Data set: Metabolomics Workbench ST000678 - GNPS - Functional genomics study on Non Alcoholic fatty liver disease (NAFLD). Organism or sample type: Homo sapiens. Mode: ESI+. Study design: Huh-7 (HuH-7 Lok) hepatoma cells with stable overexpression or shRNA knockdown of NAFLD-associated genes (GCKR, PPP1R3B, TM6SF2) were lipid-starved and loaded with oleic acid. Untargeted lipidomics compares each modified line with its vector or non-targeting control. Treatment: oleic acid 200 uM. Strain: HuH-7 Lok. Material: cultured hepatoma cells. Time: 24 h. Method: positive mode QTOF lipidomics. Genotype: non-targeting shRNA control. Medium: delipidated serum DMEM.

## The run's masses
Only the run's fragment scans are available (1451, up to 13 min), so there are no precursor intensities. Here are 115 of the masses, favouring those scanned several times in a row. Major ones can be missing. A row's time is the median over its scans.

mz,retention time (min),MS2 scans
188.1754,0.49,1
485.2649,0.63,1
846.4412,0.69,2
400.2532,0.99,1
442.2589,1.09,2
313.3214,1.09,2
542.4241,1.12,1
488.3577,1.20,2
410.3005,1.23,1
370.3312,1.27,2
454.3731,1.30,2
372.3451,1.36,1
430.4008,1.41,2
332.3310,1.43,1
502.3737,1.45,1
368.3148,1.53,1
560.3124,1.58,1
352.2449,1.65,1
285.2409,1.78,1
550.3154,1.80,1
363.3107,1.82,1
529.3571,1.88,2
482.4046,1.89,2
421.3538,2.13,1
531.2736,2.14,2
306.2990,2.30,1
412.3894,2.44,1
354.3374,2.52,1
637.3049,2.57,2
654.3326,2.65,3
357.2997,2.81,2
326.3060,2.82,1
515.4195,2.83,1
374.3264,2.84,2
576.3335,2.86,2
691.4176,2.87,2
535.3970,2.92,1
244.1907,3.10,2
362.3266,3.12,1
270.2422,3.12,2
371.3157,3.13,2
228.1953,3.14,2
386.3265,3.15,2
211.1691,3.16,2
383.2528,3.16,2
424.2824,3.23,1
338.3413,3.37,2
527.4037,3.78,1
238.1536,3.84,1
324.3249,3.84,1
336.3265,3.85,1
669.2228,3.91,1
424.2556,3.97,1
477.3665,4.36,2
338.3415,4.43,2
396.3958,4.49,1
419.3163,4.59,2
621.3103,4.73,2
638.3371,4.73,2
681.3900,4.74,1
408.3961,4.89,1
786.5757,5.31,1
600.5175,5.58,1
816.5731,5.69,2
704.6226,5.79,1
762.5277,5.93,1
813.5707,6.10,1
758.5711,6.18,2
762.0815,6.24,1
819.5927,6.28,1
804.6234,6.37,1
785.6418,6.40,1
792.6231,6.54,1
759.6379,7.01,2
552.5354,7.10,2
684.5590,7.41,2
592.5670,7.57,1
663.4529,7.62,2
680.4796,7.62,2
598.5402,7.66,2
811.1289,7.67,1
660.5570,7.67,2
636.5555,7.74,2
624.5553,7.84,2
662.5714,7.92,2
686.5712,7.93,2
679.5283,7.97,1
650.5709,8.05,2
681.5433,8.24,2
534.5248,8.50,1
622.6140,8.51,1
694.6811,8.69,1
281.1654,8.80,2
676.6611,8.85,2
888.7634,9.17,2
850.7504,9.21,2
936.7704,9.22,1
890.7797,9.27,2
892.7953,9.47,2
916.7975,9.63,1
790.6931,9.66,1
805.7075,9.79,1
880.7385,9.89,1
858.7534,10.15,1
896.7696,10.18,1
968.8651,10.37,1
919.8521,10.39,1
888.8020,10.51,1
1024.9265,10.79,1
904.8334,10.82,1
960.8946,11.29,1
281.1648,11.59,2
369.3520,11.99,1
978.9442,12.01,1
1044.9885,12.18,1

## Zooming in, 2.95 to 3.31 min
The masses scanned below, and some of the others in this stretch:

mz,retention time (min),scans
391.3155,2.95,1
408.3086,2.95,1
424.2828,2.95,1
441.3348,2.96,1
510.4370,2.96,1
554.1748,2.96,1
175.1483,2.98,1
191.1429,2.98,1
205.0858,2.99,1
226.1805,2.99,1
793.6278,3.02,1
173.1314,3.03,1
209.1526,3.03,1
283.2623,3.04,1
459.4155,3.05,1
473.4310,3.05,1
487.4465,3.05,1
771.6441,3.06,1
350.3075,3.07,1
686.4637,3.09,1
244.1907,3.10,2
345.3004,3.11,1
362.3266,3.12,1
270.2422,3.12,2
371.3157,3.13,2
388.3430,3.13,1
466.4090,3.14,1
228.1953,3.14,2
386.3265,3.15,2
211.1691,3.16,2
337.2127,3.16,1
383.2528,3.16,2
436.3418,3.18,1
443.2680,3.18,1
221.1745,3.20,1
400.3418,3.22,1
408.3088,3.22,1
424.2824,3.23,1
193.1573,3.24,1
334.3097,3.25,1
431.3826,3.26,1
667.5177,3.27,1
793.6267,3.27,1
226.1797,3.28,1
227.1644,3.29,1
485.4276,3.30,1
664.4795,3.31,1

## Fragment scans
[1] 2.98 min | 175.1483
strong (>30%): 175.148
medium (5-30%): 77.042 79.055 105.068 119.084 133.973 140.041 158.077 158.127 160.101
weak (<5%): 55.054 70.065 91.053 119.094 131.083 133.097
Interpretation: Small ions: 55.054 C4H7+. No formula scored well. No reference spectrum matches.

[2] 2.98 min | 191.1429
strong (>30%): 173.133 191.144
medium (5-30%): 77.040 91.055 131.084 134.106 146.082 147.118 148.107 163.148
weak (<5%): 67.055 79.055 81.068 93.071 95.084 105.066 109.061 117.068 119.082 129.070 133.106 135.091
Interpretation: Composition C13H19O+; not identified further. May be an in-source fragment.

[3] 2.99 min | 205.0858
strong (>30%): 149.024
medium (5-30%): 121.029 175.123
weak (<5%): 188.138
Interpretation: Likely Monobutyl phthalate, CCCCOC(=O)c1ccccc1C(=O)O (C12H14O4, [M+H-H2O]+). Likely class: Benzene and substituted derivatives. This scan alone may not settle the call.
Assigned peaks:
- 149.024: C8H5O3+ (*C(=O)c1ccccc1C(=O)O)
Structure candidates for C12H14O4 [M+H-H2O]+, most likely first:
- Monobutyl phthalate, CCCCOC(=O)c1ccccc1C(=O)O (0.74)
- something else (0.26)

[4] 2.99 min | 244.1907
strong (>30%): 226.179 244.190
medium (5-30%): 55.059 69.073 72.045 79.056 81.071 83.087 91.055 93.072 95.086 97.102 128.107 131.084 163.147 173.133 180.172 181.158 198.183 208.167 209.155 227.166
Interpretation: Composition C13H26NO3+; not identified further. This scan alone may not settle the call.

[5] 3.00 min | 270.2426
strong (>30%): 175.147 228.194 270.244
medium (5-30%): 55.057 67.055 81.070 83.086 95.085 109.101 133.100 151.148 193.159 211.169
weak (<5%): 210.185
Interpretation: Mass differences fit C3H9N to 211.169. Small ions: 151.148 C11H19+, 109.101 C8H13+, 95.085 C7H11+, 83.086 C6H11+, 81.070 C6H9+, 67.055 C5H7+. No formula scored well. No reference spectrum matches.

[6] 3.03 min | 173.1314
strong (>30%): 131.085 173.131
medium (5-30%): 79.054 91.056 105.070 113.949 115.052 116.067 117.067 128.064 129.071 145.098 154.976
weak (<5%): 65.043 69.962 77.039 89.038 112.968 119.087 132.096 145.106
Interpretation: Tentative composition C13H17+. This scan alone may not settle the call.

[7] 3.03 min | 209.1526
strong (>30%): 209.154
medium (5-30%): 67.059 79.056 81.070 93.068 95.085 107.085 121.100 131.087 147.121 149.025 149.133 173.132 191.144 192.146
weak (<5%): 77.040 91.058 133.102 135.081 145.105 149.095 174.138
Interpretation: Composition C13H21O2+; not identified further. This scan alone may not settle the call.

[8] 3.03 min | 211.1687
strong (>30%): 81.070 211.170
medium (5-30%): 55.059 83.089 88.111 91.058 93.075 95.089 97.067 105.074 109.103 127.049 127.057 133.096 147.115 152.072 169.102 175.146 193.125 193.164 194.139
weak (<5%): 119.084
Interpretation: Composition C13H23O2+; not identified further.

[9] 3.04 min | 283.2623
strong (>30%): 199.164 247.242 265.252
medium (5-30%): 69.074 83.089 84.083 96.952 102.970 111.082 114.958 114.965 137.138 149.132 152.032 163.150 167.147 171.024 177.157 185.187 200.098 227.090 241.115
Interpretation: Mass differences fit H2O to 265.252, 2 H2O to 247.242. No formula scored well. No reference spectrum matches.

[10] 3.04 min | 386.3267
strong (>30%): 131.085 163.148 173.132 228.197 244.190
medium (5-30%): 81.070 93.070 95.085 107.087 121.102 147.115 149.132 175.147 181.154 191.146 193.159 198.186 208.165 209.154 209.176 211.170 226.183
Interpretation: Tentative composition C22H44NO4+. This scan alone may not settle the call.
Assigned peaks:
- 244.190: C13H26NO3+
- 228.197: C13H26NO2+
- 211.170: C13H23O2+
- 209.154: C13H21O2+
- 198.186: C12H24NO+
- 193.159: C13H21O+
- 173.132: C13H17+
- 163.148: C12H19+
- 149.132: C11H17+
- 131.085: C10H11+
- 121.102: C9H13+
- 95.085: C7H11+
- 93.070: C7H9+
- 81.070: C6H9+

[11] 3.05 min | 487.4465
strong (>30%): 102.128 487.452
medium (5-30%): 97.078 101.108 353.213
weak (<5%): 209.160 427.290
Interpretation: Small ions: 102.128 C6H16N+, 101.108 C5H13N2+. Ranked ion formulas (unconfirmed): C28H59N2O4+, score 0.46. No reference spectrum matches.

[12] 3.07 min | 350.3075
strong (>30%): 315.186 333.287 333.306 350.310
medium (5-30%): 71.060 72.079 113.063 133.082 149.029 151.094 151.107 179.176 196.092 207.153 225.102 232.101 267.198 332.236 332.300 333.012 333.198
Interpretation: Small ions: 71.060 C3H7N2+. No formula scored well. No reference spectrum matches.

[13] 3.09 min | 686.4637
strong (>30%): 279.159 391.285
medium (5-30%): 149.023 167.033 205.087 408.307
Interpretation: Tentative composition C40H64NO8+. Another ion of the same compound would help confirm this.
Assigned peaks:
- 391.285: C24H39O4+
- 279.159: C16H23O4+
- 205.087: C12H13O3+
- 167.033: C8H7O4+
- 149.023: C8H5O3+

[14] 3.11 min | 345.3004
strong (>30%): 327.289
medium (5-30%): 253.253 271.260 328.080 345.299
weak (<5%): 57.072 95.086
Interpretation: Tentatively the lipid MG 17:0 (C20H40O4, [M+H]+).
Assigned peaks:
- 345.299: C20H41O4+ (precursor)
- 327.289: C20H39O3+ (H2O lost)
- 253.253: C17H33O+ (C3H8O3 lost)
- 95.086: C7H11+

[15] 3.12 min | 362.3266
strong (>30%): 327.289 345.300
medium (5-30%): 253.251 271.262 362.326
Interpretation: Comes out with scan 14, and together they fit one molecule, C20H40O4, as [M+H]+ there and [M+NH4]+ here. Probably MG 17:0, C20H40O4, as [M+NH4]+.
Assigned peaks:
- 362.326: C20H44NO4+ (precursor)
- 345.300: C20H41O4+ (NH3 lost)
- 327.289: C20H39O3+ (H2O + NH3 lost)
- 271.262: C17H35O2+ (C3H9NO2 lost)
- 253.251: C17H33O+

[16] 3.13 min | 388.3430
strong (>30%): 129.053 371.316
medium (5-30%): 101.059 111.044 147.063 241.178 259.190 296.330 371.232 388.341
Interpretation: Tentative composition C22H46NO4+. Another ion of the same compound would help confirm this.
Assigned peaks:
- 388.341: C22H46NO4+ (precursor)
- 371.316: C22H43O4+ (NH3 lost)
- 296.330: C20H42N+ (C2H4O4 lost)
- 259.190: C14H27O4+
- 111.044: C6H7O2+
- 101.059: C5H9O2+

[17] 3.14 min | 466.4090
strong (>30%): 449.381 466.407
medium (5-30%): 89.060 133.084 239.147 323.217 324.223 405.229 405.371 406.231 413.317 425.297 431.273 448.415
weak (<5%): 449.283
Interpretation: Mass differences fit NH3 to 449.381. Small ions: 89.060 C4H9O2+. No formula scored well. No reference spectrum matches.

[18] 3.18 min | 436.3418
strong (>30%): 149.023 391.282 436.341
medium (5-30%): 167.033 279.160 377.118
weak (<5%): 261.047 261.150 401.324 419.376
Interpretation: Tentative composition C26H46NO4+. This scan alone may not settle the call.
Assigned peaks:
- 436.341: C26H46NO4+ (precursor)
- 391.282: C24H39O4+ (C2H7N lost)
- 279.160: C16H23O4+
- 167.033: C8H7O4+
- 149.023: C8H5O3+
Structure candidates for C26H42O4 [M+NH4]+, most likely first:
- Diisononyl phthalate, CC(C)CCCCCCOC(=O)c1ccccc1C(=O)OCCCCCCC(C)C (0.08)
- Octyl decyl phthalate, CCCCCCCCCCOC(=O)c1ccccc1C(=O)OCCCCCCCC (0.03)
- Dinonyl phthalate, CCCCCCCCCOC(=O)c1ccccc1C(=O)OCCCCCCCCC (0.03)
- something else (0.86)

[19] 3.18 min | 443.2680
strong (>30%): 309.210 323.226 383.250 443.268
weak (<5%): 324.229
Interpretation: Ranked ion formulas (unconfirmed): C29H35N2O2+, score 0.11. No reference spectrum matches.

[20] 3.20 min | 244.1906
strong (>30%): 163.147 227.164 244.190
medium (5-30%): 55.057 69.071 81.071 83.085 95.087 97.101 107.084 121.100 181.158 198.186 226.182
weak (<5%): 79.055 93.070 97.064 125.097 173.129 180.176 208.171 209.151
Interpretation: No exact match. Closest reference: Brassylic acid, O=C(O)CCCCCCCCCCCC(=O)O ([M+H]+ 245.1747), shifted by -0.9840 (+HN -O). Likely C13H25NO3, observed as [M+H]+. The formula is firmer than the structure.
Assigned peaks:
- 244.190: C13H26NO3+ (precursor)
- 227.164: C13H23O3+ (NH3 lost)
- 198.186: C12H24NO+ (CH2O2 lost)
- 181.158: C12H21O+ (CH5NO2 lost)
- 163.147: C12H19+
- 125.097: C8H13O+
- 121.100: C9H13+
- 97.101: C7H13+
- 97.064: C6H9O+
- 93.070: C7H9+
- 83.085: C6H11+
- 81.071: C6H9+

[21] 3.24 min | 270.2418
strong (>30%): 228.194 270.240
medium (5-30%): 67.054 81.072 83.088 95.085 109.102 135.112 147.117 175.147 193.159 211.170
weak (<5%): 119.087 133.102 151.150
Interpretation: Composition C16H32NO2+; not identified further.

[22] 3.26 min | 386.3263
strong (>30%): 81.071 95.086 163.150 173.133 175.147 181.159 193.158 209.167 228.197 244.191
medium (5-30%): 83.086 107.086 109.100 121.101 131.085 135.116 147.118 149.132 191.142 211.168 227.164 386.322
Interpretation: Tentative composition C22H44NO4+. This scan alone may not settle the call.
Assigned peaks:
- 386.322: C22H44NO4+ (precursor)
- 244.191: C13H26NO3+
- 228.197: C13H26NO2+
- 227.164: C13H23O3+
- 211.168: C13H23O2+
- 193.158: C13H21O+
- 191.142: C13H19O+
- 181.159: C12H21O+
- 175.147: C13H19+
- 173.133: C13H17+
- 149.132: C11H17+
- 135.116: C10H15+
- 131.085: C10H11+
- 121.101: C9H13+
- 107.086: C8H11+
- 95.086: C7H11+
- 83.086: C6H11+

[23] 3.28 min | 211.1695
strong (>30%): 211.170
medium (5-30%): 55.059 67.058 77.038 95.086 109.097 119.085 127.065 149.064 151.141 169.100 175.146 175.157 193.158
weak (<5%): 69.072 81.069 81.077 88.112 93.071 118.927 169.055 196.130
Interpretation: Composition C13H23O2+; not identified further.

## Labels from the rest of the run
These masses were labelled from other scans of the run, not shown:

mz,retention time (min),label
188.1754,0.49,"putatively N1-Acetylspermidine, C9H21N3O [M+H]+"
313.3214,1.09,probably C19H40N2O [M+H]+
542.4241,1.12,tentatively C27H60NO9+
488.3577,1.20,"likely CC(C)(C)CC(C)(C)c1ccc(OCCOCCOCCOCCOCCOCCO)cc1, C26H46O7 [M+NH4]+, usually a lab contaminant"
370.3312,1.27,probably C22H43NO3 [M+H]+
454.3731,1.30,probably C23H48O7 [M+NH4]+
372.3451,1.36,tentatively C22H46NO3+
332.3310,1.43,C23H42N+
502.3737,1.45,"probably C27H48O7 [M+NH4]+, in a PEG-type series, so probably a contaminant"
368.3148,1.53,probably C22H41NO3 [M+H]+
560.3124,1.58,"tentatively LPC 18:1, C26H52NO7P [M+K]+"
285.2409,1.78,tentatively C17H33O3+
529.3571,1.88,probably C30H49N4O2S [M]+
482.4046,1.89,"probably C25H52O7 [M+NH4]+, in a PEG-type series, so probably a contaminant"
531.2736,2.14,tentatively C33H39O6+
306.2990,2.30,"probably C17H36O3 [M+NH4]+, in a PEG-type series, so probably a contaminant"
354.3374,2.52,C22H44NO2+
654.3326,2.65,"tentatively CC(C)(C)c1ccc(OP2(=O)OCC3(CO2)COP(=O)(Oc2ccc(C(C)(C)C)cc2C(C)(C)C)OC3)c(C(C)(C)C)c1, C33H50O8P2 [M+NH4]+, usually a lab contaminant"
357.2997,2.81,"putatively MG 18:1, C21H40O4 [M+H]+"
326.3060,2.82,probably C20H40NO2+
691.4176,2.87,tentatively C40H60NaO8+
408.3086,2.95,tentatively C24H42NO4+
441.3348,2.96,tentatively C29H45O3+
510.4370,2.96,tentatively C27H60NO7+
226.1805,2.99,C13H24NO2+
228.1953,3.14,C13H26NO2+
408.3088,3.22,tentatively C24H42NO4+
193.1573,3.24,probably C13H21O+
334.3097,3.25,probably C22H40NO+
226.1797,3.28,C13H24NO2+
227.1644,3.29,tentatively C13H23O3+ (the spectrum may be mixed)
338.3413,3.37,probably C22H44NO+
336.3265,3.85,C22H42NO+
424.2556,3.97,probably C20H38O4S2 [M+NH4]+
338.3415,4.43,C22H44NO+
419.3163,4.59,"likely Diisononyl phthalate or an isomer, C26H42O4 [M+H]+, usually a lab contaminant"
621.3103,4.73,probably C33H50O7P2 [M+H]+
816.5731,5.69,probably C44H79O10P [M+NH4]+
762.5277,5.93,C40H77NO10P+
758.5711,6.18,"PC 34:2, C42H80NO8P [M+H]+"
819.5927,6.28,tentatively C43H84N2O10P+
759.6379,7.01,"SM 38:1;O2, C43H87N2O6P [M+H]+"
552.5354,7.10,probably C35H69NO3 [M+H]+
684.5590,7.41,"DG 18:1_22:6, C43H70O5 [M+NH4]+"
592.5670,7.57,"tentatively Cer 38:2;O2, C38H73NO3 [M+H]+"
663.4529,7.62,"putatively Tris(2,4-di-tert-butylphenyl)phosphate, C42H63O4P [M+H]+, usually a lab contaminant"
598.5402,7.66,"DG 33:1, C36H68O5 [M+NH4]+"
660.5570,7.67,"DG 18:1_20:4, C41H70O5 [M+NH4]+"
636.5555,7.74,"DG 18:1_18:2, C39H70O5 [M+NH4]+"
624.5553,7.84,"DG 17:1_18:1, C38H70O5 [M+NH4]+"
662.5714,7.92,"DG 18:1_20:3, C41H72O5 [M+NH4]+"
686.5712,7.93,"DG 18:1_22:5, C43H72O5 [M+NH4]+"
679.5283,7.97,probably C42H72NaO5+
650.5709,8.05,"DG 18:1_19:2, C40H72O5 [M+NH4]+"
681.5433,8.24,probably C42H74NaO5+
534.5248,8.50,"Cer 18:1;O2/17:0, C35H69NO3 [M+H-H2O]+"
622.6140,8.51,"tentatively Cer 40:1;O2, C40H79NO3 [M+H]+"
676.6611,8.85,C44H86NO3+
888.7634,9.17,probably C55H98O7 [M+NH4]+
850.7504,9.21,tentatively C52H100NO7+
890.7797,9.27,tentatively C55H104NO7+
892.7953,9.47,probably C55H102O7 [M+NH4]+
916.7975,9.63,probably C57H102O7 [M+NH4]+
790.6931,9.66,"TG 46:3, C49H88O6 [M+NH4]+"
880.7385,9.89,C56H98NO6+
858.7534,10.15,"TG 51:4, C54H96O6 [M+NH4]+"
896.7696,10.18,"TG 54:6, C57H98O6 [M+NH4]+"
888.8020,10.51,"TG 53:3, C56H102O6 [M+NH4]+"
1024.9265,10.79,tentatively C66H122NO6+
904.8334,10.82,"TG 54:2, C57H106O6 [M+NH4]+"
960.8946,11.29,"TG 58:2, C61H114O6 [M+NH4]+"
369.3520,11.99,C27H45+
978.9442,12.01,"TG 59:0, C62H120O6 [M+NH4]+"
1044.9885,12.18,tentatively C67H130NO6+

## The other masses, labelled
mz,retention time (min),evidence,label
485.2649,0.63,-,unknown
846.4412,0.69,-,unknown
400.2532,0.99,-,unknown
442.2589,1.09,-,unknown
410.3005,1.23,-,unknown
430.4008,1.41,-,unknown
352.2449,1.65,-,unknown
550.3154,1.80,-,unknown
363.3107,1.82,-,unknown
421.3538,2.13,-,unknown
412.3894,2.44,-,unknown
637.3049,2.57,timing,"probably [M+H]+ of the molecule that gives 654.3326 (C33H50O8P2), usually a lab contaminant"
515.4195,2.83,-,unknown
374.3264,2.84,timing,probably [M+NH4]+ of the molecule that gives 357.2997 (putatively MG 18:1)
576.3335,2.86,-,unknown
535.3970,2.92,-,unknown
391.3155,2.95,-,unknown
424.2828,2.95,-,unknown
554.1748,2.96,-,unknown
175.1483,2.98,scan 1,unknown
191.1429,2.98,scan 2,probably C13H19O+
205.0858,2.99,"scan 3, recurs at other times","likely Monobutyl phthalate, C12H14O4 [M+H-H2O]+, usually a lab contaminant (perhaps background, or a peak's tail)"
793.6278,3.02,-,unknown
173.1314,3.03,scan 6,tentatively C13H17+
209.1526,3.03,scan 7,probably C13H21O2+
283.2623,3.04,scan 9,unknown
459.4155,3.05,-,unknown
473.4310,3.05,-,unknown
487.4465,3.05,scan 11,unknown
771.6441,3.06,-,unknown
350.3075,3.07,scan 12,unknown
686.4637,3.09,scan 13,tentatively C40H64NO8+
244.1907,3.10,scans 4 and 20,probably C13H25NO3 [M+H]+
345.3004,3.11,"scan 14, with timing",probably [M+H]+ of the molecule that gives 362.3266 (likely MG 17:0)
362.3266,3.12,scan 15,"likely MG 17:0, C20H40O4 [M+NH4]+"
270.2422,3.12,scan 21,probably C16H32NO2+
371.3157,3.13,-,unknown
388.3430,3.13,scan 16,tentatively C22H46NO4+
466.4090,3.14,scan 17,unknown
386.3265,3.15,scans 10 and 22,tentatively C22H44NO4+
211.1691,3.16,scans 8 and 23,probably C13H23O2+
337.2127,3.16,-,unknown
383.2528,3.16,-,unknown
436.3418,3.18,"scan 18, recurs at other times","tentatively C26H46NO4+ (perhaps background, or a peak's tail)"
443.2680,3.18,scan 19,unknown
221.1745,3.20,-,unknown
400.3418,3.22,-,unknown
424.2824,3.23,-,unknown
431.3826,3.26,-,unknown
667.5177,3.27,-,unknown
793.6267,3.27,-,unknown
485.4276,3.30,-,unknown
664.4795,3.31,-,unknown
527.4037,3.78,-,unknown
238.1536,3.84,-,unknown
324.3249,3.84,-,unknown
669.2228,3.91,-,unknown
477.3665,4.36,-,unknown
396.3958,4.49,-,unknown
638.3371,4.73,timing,probably [M+NH4]+ of the molecule that gives 621.3103 (C33H50O7P2)
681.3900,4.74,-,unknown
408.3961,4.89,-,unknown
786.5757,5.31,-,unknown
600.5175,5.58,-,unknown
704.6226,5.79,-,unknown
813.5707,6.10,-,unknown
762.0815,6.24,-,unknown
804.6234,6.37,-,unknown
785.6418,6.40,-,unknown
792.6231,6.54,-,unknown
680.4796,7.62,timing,"probably [M+NH4]+ of the molecule that gives 663.4529 (putatively Tris(2,4-di-tert-butylphenyl)phosphate), usually a lab contaminant"
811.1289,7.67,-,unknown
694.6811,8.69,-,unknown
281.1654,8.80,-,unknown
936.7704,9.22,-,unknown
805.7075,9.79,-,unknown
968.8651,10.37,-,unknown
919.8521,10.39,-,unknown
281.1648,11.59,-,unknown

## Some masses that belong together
- At 2.65 min, 2 masses probably come from one molecule, tentatively CC(C)(C)c1ccc(OP2(=O)OCC3(CO2)COP(=O)(Oc2ccc(C(C)(C)C)cc2C(C)(C)C)OC3)c(C(C)(C)C)c1 (C33H50O8P2), usually a lab contaminant: 654.3326 [M+NH4]+ and 637.3049 [M+H]+.
- At 2.81 min, 2 masses probably come from one molecule, putatively MG 18:1 (C21H40O4): 357.2997 [M+H]+ and 374.3264 [M+NH4]+.
- At 3.12 min, 2 masses probably come from one molecule, likely MG 17:0 (C20H40O4): 362.3266 [M+NH4]+ and 345.3004 [M+H]+.
- At 4.73 min, 2 masses probably come from one molecule, C33H50O7P2: 621.3103 [M+H]+ and 638.3371 [M+NH4]+.
- At 7.62 min, 2 masses probably come from one molecule, putatively Tris(2,4-di-tert-butylphenyl)phosphate (C42H63O4P), usually a lab contaminant: 663.4529 [M+H]+ and 680.4796 [M+NH4]+.